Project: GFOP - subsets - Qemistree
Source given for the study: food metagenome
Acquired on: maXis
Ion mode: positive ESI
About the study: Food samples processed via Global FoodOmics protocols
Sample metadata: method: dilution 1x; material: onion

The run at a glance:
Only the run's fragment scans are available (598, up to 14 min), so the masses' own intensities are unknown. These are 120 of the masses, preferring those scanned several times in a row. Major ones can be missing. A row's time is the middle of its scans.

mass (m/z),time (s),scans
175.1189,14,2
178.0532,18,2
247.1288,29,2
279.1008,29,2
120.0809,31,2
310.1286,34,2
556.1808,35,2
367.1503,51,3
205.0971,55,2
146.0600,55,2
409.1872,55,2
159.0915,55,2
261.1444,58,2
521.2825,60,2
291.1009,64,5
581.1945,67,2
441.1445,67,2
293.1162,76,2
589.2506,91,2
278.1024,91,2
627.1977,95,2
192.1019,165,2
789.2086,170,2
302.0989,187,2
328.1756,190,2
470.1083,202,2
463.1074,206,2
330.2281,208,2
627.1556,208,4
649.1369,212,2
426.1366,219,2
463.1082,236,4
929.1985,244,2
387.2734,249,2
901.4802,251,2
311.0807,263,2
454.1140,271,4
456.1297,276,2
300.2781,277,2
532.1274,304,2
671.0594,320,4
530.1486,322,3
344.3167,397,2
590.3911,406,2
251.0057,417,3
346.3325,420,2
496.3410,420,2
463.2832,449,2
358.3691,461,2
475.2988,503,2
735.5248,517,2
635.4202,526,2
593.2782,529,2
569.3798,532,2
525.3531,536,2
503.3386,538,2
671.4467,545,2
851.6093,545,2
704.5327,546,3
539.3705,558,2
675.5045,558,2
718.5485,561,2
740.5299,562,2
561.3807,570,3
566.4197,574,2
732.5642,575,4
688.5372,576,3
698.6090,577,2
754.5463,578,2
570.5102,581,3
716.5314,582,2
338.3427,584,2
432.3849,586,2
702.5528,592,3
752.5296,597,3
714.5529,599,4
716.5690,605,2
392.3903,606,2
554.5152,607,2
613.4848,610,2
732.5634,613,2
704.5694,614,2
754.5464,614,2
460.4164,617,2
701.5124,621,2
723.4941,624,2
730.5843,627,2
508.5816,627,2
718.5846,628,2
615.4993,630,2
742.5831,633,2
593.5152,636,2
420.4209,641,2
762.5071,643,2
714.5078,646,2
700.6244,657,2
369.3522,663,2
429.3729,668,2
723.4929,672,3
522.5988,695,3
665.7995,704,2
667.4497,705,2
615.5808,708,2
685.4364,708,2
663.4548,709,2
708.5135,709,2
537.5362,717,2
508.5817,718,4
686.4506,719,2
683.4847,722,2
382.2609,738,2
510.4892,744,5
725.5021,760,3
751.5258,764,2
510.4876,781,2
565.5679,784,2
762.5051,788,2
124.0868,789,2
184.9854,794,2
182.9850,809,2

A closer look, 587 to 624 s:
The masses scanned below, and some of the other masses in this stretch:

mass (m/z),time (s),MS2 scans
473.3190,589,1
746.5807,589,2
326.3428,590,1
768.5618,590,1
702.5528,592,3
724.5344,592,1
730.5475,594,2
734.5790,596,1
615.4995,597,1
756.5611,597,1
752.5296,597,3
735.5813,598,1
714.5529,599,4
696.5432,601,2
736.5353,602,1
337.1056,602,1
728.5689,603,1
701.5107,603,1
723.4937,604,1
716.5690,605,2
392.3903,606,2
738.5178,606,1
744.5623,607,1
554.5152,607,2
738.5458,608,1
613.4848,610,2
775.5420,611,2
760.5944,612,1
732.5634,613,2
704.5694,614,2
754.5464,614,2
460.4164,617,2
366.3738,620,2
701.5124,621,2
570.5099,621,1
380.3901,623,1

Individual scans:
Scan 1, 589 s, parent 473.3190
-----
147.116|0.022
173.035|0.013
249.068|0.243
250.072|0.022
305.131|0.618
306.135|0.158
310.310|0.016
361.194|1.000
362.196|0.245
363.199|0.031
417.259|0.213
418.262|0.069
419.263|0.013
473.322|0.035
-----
Assigned ions: 361.194 C21H30O3P+, 305.131 C17H22O3P+, 249.068 C13H14O3P+. Ion C29H46O3P+, likely [M+H]+ of C29H45O3P; structure open. Likely class: Benzene and substituted derivatives.
Ranked candidates for C29H45O3P [M+H]+: 0.25 CC(C)(C)c1ccc(OP(C)(=O)Oc2ccc(C(C)(C)C)cc2C(C)(C)C)c(C(C)(C)C)c1 | 0.14 bis(2,4-ditert-butylphenyl) methyl phosphite, COP(Oc1ccc(C(C)(C)C)cc1C(C)(C)C)Oc1ccc(C(C)(C)C)cc1C(C)(C)C | 0.11 Cc1cc(C(C)(C)C)c(OP(O)Oc2ccc(C(C)(C)C)cc2C(C)(C)C)c(C(C)(C)C)c1 | 0.50 other

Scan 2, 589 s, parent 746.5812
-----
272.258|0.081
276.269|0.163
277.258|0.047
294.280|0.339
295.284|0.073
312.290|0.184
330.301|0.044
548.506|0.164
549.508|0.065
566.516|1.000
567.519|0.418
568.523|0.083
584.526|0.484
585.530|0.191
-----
Neutral losses: C6H10O5 to 584.526, C6H12O6 to 566.516. Assigned product ions: 584.526 C35H70NO5+, 566.516 C35H68NO4+, 294.280 C19H36NO+. Tentatively the lipid HexCer 35:1;O4 (C41H79NO10, [M+H]+).

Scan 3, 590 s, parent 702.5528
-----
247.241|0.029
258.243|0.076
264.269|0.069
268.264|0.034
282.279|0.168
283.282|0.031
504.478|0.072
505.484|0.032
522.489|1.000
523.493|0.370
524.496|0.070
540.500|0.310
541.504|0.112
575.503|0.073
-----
Neutral losses: C6H10O5 to 540.500, C6H12O6 to 522.489. Assigned ions: 575.503 C37H67O4+, 540.500 C33H66NO4+, 522.489 C33H64NO3+, 504.478 C33H62NO2+, 282.279 C18H36NO+, 258.243 C15H32NO2+. Tentatively the lipid HexCer 33:1;O3 (C39H75NO9, [M+H]+).

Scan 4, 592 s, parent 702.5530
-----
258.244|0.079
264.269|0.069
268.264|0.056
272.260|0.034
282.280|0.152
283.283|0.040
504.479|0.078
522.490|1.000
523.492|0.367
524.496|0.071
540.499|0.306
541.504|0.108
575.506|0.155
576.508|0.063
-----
Neutral losses: C6H10O5 to 540.499, C6H12O6 to 522.490. Assigned product ions: 575.506 C37H67O4+, 540.499 C33H66NO4+, 522.490 C33H64NO3+, 282.280 C18H36NO+. Best ion formula, uncertain: C39H76NO9+.

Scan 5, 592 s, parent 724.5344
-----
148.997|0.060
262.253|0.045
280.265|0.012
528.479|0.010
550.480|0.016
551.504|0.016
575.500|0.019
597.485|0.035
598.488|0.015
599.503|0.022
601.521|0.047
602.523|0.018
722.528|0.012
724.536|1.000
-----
Comes out with scan 3, and together they fit one molecule, C39H75NO9, as [M+H]+ there and [M+Na]+ here. So this ion is probably C39H75NNaO9+.

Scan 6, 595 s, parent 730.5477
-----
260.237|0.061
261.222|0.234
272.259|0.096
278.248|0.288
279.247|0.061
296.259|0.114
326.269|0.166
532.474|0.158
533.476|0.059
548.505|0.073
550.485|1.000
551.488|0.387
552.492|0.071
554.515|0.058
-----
Neutral losses: C6H12O6 to 550.485. Assigned ions: 550.485 C34H64NO4+, 278.248 C18H32NO+. Ion C40H76NO10+, likely [M+H]+ of C40H75NO10; structure open.

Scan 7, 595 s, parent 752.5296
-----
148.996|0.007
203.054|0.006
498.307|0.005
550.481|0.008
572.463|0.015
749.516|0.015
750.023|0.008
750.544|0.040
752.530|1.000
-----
Appears at about the same time as scan 6, and together they fit one molecule, C40H75NO10, as [M+H]+ there and [M+Na]+ here. The ion is then C40H75NNaO10+.

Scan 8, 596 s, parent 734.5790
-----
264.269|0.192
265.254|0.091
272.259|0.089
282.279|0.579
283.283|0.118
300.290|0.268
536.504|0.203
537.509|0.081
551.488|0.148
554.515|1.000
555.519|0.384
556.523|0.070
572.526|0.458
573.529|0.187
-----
Ion C40H80NO10+, likely [M+H]+ of C40H79NO10; structure open. Likely class: Sphingolipids.

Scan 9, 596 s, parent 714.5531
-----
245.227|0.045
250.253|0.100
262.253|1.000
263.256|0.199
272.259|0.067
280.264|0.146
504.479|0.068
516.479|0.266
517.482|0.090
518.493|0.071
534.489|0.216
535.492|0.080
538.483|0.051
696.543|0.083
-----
Neutral losses: C6H12O6 to 534.489. Assigned ions: 516.479 C34H62NO2+, 262.253 C18H32N+. Tentatively the lipid HexCer 34:2;O3 (C40H75NO9, [M+H]+).

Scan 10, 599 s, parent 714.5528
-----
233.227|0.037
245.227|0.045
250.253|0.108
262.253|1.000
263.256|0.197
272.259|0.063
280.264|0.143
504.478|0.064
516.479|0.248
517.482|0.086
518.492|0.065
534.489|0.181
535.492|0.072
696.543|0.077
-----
Neutral losses: C6H12O6 to 534.489. Peaks explained: 516.479 C34H62NO2+, 262.253 C18H32N+. Tentatively the lipid HexCer 34:2;O3 (C40H75NO9, [M+H]+).

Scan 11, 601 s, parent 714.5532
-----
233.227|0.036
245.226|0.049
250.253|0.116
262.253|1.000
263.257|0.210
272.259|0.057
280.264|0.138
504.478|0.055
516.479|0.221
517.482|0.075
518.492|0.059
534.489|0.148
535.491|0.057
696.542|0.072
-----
Neutral losses: C6H12O6 to 534.489. Assigned product ions: 534.489 C34H64NO3+, 516.479 C34H62NO2+, 262.253 C18H32N+. Tentatively the lipid HexCer 34:2;O3 (C40H75NO9, [M+H]+).

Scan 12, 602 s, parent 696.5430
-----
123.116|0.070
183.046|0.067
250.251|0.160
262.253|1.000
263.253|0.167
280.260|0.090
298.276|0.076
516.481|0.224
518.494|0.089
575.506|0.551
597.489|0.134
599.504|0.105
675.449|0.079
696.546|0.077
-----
Appears at about the same time as scan 9, and together they fit one molecule, C40H75NO9, as [M+H]+ there and [M+H-H2O]+ here. Going by this scan only: Neutral losses: C6H12O6 to 516.481. Assigned product ions: 599.504 C39H67O4+, 597.489 C39H65O4+, 575.506 C37H67O4+, 262.253 C18H32N+. Tentatively the lipid HexCer 34:3;O2 (C40H73NO8, [M+H]+).

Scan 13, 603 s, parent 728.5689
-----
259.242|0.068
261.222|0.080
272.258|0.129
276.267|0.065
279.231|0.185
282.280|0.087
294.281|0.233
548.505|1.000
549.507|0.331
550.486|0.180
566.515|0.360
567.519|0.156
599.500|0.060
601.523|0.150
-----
Neutral losses: C6H10O5 to 566.515, C6H12O6 to 548.505. Fragment formulas: 566.515 C35H68NO4+, 548.505 C35H66NO3+, 294.281 C19H36NO+. Ion C41H78NO9+, likely [M+H]+ of C41H77NO9; structure open.

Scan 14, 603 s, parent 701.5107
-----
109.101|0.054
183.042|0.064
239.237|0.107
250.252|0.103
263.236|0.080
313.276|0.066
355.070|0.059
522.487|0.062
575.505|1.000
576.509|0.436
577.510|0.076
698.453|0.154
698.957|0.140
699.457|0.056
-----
Assigned ions: 575.505 C37H67O4+, 263.236 C18H31O+, 239.237 C16H31O+, 183.042 C5H12O5P+, 109.101 C8H13+. [M+H]+ of C39H73O8P; a weak lead is 1-palmitoyl-2-linoleoyl-glycero-3-phosphoethanol, CCCCCC=CCC=CCCCCCCCC(=O)OC(COC(=O)CCCCCCCCCCCCCCC)COP(=O)(O)OCC or something close to it. Likely class: Glycerophospholipids.

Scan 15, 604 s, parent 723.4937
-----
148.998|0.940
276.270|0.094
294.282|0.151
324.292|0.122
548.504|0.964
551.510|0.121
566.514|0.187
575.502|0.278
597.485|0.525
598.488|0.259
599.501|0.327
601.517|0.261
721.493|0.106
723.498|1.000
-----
Elutes with scan 14, and together they fit one molecule, C39H73O8P, as [M+H]+ there and [M+Na]+ here. Assigned ions: 599.501 C37H68NaO4+, 148.998 C2H7NaO4P+. [M+Na]+ of C39H73O8P; probably 1-palmitoyl-2-linoleoyl-glycero-3-phosphoethanol, CCCCCC=CCC=CCCCCCCCC(=O)OC(COC(=O)CCCCCCCCCCCCCCC)COP(=O)(O)OCC or a near isomer. Likely class: Glycerophospholipids.
Ranked candidates for C39H73O8P [M+Na]+: 0.21 1-palmitoyl-2-linoleoyl-glycero-3-phosphoethanol, CCCCCC=CCC=CCCCCCCCC(=O)OC(COC(=O)CCCCCCCCCCCCCCC)COP(=O)(O)OCC | 0.16 CCCCC=CCC=CCCCCCCCC(=O)OC(COC(=O)CCCCCCCCCCCCCCCC)COP(=O)(O)OCC | 0.14 CCCC=CCC=CCCCCCCCC(=O)OC(COC(=O)CCCCCCCCCCCCCCCCC)COP(=O)(O)OCC | 0.11 CCCCCC=CCC=CCCCCCCCC(=O)OC(COC(=O)C(C)CCCCCCCCCCCCC)COP(=O)(O)OCC | 0.38 other

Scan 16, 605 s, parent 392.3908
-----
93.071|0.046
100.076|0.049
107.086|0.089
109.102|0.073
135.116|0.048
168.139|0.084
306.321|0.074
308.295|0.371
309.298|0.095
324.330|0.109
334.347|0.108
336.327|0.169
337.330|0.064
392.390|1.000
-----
Neutral losses: C4H8 to 336.327. Fragments with one fitting formula: 168.139 C10H18NO+, 109.102 C8H13+, 107.086 C8H11+, 100.076 C5H10NO+, 93.071 C7H9+. Formula candidates: C26H50NO+, score 0.44. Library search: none.

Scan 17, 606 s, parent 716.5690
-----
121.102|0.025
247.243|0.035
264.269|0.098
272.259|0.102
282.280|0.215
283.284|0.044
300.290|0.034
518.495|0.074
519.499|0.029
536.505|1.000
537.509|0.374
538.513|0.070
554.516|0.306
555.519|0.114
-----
Fragments: 554.516 C34H68NO4+, 536.505 C34H66NO3+. Ion C40H78NO9+, likely [M+H]+ of C40H77NO9; structure open.

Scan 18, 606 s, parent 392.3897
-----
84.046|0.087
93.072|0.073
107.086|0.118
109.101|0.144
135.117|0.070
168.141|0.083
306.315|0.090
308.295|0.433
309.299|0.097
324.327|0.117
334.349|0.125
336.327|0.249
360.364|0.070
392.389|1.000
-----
Assigned ions: 336.327 C22H42NO+, 308.295 C20H38NO+. Best formula C26H49NO as [M+H]+; not identified further.

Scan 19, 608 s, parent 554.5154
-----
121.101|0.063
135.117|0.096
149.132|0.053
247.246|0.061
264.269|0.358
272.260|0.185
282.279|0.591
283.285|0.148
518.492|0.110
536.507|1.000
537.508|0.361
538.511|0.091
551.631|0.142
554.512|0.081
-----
Fragment formulas: 536.507 C34H66NO3+, 518.492 C34H64NO2+, 282.279 C18H36NO+, 264.269 C18H34N+, 135.117 C10H15+, 121.101 C9H13+. Ion C34H68NO4+, likely [M+H]+ of C34H67NO4; structure open.

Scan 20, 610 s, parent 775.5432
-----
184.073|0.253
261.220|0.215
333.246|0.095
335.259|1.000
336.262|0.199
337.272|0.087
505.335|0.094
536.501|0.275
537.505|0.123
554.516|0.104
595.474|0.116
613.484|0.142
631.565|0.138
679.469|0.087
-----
No formula scored well. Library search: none.

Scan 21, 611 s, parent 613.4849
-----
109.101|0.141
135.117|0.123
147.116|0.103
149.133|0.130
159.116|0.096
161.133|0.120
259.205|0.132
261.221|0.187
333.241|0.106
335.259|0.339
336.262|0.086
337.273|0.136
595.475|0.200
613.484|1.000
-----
Fragment formulas: 595.475 C39H63O4+, 335.259 C21H35O3+, 261.221 C18H29O+, 109.101 C8H13+. Ion C39H65O5+, likely [M+H]+ of C39H64O5; structure open.

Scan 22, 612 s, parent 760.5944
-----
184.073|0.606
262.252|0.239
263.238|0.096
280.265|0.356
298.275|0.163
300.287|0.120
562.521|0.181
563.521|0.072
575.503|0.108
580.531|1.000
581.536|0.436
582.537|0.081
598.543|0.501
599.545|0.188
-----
Neutral losses: C6H10O5 to 598.543, C6H12O6 to 580.531. No formula scored well. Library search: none.

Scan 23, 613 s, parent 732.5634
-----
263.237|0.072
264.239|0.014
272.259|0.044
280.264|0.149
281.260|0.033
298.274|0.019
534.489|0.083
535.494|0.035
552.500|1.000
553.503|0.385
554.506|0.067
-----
Fragment formulas: 552.500 C34H66NO4+, 534.489 C34H64NO3+, 280.264 C18H34NO+. Ion C40H78NO10+, likely [M+H]+ of C40H77NO10; structure open. Likely class: Sphingolipids.

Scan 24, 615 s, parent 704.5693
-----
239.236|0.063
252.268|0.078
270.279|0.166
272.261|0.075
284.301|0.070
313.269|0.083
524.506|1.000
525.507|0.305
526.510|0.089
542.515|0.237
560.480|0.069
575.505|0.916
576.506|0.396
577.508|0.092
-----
Neutral losses: C6H10O5 to 542.515, C6H12O6 to 524.506. Assigned ions: 575.505 C37H67O4+, 542.515 C33H68NO4+, 524.506 C33H66NO3+. Ion C39H78NO9+, likely [M+H]+ of C39H77NO9; structure open.

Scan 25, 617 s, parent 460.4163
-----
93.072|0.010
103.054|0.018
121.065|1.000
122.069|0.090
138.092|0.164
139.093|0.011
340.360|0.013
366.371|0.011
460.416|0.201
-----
Peaks explained: 138.092 C8H12NO+, 121.065 C8H9O+. [M+H]+ of C30H53NO2; probably N-Docosanoyltyramine, CCCCCCCCCCCCCCCCCCCCCC(=O)NCCc1ccc(O)cc1 or a near isomer.
Ranked candidates for C30H53NO2 [M+H]+: 0.50 N-Docosanoyltyramine, CCCCCCCCCCCCCCCCCCCCCC(=O)NCCc1ccc(O)cc1 | 0.50 other

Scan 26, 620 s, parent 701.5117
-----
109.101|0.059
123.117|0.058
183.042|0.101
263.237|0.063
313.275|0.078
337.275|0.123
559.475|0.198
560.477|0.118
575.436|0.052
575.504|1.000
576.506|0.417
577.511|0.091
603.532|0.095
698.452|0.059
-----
[M+H]+ of C39H73O8P; a weak lead is CCCCCC=CCC=CCCCCCCCC(=O)OCC(COP(=O)(O)OCC)OC(=O)CCCCCCCCCCCCCCC or something close to it. Likely class: Glycerophospholipids. This scan alone may not settle the call.

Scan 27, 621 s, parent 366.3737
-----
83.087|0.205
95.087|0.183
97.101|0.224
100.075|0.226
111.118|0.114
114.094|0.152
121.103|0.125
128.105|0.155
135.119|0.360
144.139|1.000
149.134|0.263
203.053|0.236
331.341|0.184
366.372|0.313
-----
Ion formula C24H48NO+; adduct and structure open. This scan alone may not settle the call.

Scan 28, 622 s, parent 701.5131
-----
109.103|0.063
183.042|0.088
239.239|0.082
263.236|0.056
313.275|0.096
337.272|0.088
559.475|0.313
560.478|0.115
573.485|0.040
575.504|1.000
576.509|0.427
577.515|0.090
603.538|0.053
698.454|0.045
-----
[M+H]+ of C39H73O8P; a weak lead is CCCCCC=CCC=CCCCCCCCC(=O)OCC(COP(=O)(O)OCC)OC(=O)CCCCCCCCCCCCCCC or something close to it. This scan alone may not settle the call.

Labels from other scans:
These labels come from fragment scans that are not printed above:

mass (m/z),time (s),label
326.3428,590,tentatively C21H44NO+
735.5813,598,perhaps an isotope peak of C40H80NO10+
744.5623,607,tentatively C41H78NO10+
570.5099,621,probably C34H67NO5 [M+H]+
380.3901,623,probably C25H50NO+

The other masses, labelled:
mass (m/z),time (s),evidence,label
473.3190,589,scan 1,probably C29H45O3P [M+H]+
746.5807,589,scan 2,"tentatively HexCer 35:1;O4, C41H79NO10 [M+H]+"
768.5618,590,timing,probably [M+Na]+ of the molecule that gives 746.5807 (tentatively HexCer 35:1;O4)
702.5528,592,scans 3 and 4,"tentatively HexCer 33:1;O3, C39H75NO9 [M+H]+"
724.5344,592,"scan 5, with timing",probably [M+Na]+ of the molecule that gives 702.5528 (tentatively HexCer 33:1;O3)
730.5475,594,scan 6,probably C40H75NO10 [M+H]+
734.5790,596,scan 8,probably C40H79NO10 [M+H]+
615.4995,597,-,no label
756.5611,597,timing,probably [M+Na]+ of the molecule that gives 734.5790 (C40H79NO10)
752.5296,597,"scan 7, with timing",probably [M+Na]+ of the molecule that gives 730.5475 (C40H75NO10)
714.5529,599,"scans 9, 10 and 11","tentatively HexCer 34:2;O3, C40H75NO9 [M+H]+"
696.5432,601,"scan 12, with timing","tentatively HexCer 34:3;O2, C40H73NO8 [M+H]+, though it may just be [M+H-H2O]+ of the molecule that gives 714.5529 (tentatively HexCer 34:2;O3)"
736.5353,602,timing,probably [M+Na]+ of the molecule that gives 714.5529 (tentatively HexCer 34:2;O3)
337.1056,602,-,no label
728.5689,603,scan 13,probably C41H77NO9 [M+H]+
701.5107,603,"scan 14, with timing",probably [M+H]+ of the molecule that gives 723.4937 (C39H73O8P)
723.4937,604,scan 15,"likely 1-palmitoyl-2-linoleoyl-glycero-3-phosphoethanol or an isomer, C39H73O8P [M+Na]+"
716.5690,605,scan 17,probably C40H77NO9 [M+H]+
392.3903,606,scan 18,probably C26H49NO [M+H]+
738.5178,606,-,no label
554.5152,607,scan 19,probably C34H67NO4 [M+H]+
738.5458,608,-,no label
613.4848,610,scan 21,probably C39H64O5 [M+H]+
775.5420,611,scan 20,no label
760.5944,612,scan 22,no label
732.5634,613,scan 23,probably C40H77NO10 [M+H]+
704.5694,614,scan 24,probably C39H77NO9 [M+H]+
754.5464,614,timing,probably [M+Na]+ of the molecule that gives 732.5634 (C40H77NO10)
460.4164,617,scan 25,"likely N-Docosanoyltyramine or an isomer, C30H53NO2 [M+H]+"
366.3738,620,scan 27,probably C24H48NO+
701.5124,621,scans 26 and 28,"tentatively CCCCCC=CCC=CCCCCCCCC(=O)OCC(COP(=O)(O)OCC)OC(=O)CCCCCCCCCCCCCCC or an isomer, C39H73O8P [M+H]+"

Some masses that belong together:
- At 589 s, 2 masses probably come from one molecule, tentatively HexCer 35:1;O4 (C41H79NO10): 746.5807 [M+H]+ and 768.5618 [M+Na]+.
- At 592 s, 2 masses probably come from one molecule, tentatively HexCer 33:1;O3 (C39H75NO9): 702.5528 [M+H]+ and 724.5344 [M+Na]+.
- At 594 s, 2 masses probably come from one molecule, C40H75NO10: 730.5475 [M+H]+ and 752.5296 [M+Na]+.
- At 596 s, 2 masses probably come from one molecule, C40H79NO10: 734.5790 [M+H]+ and 756.5611 [M+Na]+.
- At 599 s, 2 masses probably come from one molecule, tentatively HexCer 34:2;O3 (C40H75NO9): 714.5529 [M+H]+ and 736.5353 [M+Na]+.
- At 604 s, 2 masses probably come from one molecule, likely 1-palmitoyl-2-linoleoyl-glycero-3-phosphoethanol or an isomer (C39H73O8P): 723.4937 [M+Na]+ and 701.5107 [M+H]+.
- At 613 s, 2 masses probably come from one molecule, C40H77NO10: 732.5634 [M+H]+ and 754.5464 [M+Na]+.